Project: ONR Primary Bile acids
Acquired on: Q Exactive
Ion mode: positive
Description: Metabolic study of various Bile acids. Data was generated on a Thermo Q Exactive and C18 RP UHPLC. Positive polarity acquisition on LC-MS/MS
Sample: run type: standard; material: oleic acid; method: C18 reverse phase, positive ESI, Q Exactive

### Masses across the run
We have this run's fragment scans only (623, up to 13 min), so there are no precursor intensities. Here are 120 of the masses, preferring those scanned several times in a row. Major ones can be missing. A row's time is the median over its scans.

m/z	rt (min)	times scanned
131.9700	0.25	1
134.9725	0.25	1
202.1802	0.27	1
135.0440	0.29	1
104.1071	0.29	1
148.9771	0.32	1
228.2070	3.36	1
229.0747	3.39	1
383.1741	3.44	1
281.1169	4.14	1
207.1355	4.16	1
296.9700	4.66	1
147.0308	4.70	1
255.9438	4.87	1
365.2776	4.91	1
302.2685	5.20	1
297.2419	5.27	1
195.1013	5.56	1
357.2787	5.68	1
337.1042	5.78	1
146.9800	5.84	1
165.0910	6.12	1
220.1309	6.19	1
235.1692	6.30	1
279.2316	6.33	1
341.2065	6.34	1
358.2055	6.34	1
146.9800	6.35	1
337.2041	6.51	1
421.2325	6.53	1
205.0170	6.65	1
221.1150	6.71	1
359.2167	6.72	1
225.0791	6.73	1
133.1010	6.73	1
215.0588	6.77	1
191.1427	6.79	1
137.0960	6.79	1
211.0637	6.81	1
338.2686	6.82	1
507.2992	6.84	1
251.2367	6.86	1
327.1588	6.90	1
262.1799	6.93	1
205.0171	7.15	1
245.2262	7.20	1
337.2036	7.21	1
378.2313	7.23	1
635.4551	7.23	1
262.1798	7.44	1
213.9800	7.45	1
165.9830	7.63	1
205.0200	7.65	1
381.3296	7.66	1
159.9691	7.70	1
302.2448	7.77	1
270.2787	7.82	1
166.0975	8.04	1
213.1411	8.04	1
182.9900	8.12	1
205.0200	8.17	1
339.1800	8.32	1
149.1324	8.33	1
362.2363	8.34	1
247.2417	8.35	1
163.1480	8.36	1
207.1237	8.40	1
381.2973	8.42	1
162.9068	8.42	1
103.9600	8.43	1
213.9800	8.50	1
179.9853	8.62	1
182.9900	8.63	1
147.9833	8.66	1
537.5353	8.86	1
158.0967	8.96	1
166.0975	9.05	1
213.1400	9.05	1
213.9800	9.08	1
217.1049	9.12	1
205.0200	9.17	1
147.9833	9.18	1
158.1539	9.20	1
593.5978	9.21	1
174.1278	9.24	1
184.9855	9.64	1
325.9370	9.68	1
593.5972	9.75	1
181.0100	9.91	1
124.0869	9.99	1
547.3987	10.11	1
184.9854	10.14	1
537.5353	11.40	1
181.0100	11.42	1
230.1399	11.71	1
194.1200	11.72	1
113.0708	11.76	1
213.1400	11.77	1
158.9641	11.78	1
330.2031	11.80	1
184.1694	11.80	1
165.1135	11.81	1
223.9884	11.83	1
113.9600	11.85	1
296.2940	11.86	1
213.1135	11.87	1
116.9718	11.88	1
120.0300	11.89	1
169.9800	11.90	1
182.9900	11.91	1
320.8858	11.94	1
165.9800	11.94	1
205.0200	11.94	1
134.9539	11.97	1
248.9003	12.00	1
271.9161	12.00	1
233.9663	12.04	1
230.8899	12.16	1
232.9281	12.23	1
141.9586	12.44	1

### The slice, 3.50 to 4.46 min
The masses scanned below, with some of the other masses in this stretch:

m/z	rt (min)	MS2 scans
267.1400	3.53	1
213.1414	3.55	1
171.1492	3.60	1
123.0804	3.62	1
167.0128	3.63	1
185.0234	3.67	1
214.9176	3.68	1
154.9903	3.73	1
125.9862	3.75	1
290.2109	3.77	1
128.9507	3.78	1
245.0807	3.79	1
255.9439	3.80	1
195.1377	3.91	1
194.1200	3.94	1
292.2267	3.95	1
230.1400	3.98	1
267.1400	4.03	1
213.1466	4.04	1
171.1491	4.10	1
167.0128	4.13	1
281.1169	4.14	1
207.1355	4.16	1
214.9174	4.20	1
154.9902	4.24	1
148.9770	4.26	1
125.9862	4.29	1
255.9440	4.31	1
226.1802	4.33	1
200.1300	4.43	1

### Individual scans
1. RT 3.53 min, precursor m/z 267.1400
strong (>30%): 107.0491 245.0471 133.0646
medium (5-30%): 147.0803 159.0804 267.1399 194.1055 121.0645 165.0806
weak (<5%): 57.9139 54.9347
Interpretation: Tentative composition C18H19O2+. (p = 0.80).
Peak formulas, by exact mass: 107.0491: C7H7O+ (C11H12O lost); 121.0645: C8H9O+ (C10H10O lost); 133.0646: C9H9O+ (C9H10O lost); 147.0803: C10H11O+ (C8H8O lost); 159.0804: C11H11O+ (C7H8O lost); 267.1399: precursor
Structure candidates for C18H22O4 [M+H-2H2O]+, most likely first: Enterodiol, OCC(Cc1cccc(O)c1)C(CO)Cc1cccc(O)c1: 20%; something else: 80%

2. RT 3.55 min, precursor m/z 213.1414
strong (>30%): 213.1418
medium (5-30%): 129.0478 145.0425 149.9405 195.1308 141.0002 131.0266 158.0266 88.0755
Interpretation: Losses from the precursor: H2O to 195.1308.

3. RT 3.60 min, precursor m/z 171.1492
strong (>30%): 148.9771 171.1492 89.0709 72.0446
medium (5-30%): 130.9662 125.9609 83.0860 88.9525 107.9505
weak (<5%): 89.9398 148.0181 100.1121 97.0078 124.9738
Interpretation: Tentative composition C9H19N2O+.

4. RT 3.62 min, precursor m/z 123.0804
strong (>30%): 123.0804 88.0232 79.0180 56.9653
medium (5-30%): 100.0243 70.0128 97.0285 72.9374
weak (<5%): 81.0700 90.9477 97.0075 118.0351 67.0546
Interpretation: C8H11O+; most likely C8H10O as [M+H]+. No structure assigned.

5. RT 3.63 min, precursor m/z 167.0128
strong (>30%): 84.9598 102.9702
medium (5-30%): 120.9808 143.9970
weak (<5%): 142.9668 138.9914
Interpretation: Likely inorganic or metal-containing ion. (p = 0.80)

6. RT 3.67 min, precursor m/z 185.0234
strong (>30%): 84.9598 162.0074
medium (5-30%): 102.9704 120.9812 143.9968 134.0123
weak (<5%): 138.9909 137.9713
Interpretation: Probably not a sample metabolite as such: calcium adduct ion, CaC5H9N2O3+. (p = 0.93)

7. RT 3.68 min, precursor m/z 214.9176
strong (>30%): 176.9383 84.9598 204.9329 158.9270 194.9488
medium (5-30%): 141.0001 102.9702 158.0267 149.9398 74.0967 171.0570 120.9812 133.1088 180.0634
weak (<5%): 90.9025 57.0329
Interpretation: Likely inorganic or metal-containing ion. (p = 0.80)

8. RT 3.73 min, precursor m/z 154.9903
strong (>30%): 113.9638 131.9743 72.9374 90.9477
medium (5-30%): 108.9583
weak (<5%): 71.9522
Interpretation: Likely inorganic or metal-containing ion. (p = 0.80)

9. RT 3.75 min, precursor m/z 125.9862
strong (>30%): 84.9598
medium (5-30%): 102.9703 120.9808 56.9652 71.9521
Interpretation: Probably not a sample metabolite as such: calcium adduct ion, CaC3H4NO2+. (p = 0.65)

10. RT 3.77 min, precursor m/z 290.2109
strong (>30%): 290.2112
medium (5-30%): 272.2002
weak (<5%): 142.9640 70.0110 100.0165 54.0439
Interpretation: Ranked ion formulas (unconfirmed): C18H28NO2+, score 0.88. The first would be C18H27NO2 as [M+H]+. Losses from the precursor: H2O to 272.2002.

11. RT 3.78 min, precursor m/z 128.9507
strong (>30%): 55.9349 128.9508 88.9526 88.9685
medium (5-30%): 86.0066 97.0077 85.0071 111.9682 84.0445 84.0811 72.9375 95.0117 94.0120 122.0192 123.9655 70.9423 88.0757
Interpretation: Likely inorganic or metal-containing ion. (p = 0.80)

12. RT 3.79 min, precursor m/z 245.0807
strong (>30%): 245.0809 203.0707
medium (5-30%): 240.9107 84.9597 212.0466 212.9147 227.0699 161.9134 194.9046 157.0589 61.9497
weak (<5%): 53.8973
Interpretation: Tentative composition C14H13O4+. This scan alone may not settle the call. (p = 0.89).
Peak formulas, by exact mass: 203.0707: C12H11O3+ (C2H2O lost); 212.0466: C13H8O3+•; 227.0699: C14H11O3+ (H2O lost); 245.0809: precursor

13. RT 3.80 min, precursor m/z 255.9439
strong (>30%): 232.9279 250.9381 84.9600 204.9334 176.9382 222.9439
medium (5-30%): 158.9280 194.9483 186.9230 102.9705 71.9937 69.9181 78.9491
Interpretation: Likely inorganic or metal-containing ion. (p = 0.80)

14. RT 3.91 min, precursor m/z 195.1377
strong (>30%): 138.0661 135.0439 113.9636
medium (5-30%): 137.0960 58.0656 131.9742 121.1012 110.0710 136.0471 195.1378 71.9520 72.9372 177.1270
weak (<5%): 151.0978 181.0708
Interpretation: C12H19O2+; most likely C12H18O2 as [M+H]+. No structure assigned.

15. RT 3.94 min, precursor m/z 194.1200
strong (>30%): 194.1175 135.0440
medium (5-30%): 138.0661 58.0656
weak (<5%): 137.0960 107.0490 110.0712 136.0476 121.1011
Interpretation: C11H16NO2+; most likely C11H15NO2 as [M+H]+. No structure assigned. (p = 0.83).
Peak formulas, by exact mass: 58.0656: C3H8N+ (C8H8O2 lost); 107.0490: C7H7O+ (C4H9NO lost); 135.0440: C8H7O2+ (C3H9N lost); 137.0960: C9H13O+ (C2H3NO lost); 194.1175: precursor
Structure candidates for C11H15NO2 [M+H]+, most likely first: Butyl 4-aminobenzoate, CCCCOC(=O)c1ccc(N)cc1: 17%; pentyl pyridine-4-carboxylate, CCCCCOC(=O)c1ccncc1: 4%; something else: 79%

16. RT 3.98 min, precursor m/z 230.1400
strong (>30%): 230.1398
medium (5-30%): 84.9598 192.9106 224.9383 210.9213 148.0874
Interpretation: Likely inorganic or metal-containing ion. (p = 0.80)

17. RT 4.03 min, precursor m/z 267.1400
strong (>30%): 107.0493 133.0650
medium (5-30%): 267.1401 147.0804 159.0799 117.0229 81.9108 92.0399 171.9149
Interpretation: Tentative composition C18H19O2+. (p = 0.80).
Peak formulas, by exact mass: 107.0493: C7H7O+ (C11H12O lost); 133.0650: C9H9O+ (C9H10O lost); 147.0804: C10H11O+ (C8H8O lost); 159.0799: C11H11O+ (C7H8O lost); 267.1401: precursor
Structure candidates for C18H22O4 [M+H-2H2O]+, most likely first: Enterodiol, OCC(Cc1cccc(O)c1)C(CO)Cc1cccc(O)c1: 20%; something else: 80%

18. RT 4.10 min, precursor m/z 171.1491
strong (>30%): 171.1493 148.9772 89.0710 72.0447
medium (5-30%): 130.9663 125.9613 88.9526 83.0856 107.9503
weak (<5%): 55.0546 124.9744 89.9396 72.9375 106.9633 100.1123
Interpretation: Tentative composition C9H19N2O+.

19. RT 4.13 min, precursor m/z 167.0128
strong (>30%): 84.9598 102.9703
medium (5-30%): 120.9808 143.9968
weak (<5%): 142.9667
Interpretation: Likely inorganic or metal-containing ion. (p = 0.80)

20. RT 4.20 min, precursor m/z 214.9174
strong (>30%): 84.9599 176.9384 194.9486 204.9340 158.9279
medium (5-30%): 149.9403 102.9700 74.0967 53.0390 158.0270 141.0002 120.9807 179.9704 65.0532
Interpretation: Likely inorganic or metal-containing ion. (p = 0.80)

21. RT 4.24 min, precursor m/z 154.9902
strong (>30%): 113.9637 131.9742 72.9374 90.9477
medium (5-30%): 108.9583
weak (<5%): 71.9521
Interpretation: Likely inorganic or metal-containing ion. (p = 0.80)

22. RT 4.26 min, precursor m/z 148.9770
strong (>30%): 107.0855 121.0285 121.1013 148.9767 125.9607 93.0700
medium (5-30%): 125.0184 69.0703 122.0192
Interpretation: Likely inorganic or metal-containing ion. This scan alone may not settle the call. (p = 0.78)

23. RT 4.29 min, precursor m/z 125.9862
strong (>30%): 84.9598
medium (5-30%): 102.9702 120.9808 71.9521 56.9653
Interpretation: Probably not a sample metabolite as such: calcium adduct ion, CaC3H4NO2+. (p = 0.65)

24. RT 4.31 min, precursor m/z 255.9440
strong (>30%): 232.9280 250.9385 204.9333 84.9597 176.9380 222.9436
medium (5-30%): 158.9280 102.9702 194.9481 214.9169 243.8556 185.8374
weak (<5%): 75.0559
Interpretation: Likely inorganic or metal-containing ion. (p = 0.80)

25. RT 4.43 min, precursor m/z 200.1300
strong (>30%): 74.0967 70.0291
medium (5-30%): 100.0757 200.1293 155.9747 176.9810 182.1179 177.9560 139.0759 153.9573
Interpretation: No annotation.

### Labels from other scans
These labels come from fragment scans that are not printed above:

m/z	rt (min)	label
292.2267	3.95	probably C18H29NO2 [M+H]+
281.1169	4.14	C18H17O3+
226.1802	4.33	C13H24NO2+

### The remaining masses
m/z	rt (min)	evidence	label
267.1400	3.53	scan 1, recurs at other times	tentatively C18H19O2+ (perhaps background, or a peak's tail)
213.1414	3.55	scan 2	unknown
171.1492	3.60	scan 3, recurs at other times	tentatively C9H19N2O+ (perhaps background, or a peak's tail)
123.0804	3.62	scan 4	probably C8H10O [M+H]+
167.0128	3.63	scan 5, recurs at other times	probably an inorganic or metal-containing ion (perhaps background, or a peak's tail)
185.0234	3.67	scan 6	probably a calcium adduct ion
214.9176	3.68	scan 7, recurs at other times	probably an inorganic or metal-containing ion (perhaps background, or a peak's tail)
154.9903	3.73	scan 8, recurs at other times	probably an inorganic or metal-containing ion (perhaps background, or a peak's tail)
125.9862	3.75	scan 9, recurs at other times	probably a calcium adduct ion (perhaps background, or a peak's tail)
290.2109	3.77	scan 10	unknown
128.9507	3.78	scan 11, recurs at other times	probably an inorganic or metal-containing ion (perhaps background, or a peak's tail)
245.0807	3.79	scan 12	tentatively C14H13O4+
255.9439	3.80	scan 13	probably an inorganic or metal-containing ion
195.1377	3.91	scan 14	probably C12H18O2 [M+H]+
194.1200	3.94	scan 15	probably C11H15NO2 [M+H]+
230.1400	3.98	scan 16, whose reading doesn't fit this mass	unknown
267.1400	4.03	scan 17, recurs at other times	tentatively C18H19O2+ (perhaps background, or a peak's tail)
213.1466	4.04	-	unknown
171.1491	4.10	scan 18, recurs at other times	tentatively C9H19N2O+ (perhaps background, or a peak's tail)
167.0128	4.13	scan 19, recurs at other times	probably an inorganic or metal-containing ion (perhaps background, or a peak's tail)
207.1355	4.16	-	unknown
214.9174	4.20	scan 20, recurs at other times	probably an inorganic or metal-containing ion (perhaps background, or a peak's tail)
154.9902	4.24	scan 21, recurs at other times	probably an inorganic or metal-containing ion (perhaps background, or a peak's tail)
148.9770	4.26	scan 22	probably an inorganic or metal-containing ion
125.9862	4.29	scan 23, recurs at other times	probably a calcium adduct ion (perhaps background, or a peak's tail)
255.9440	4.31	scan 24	probably an inorganic or metal-containing ion
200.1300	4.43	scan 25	unknown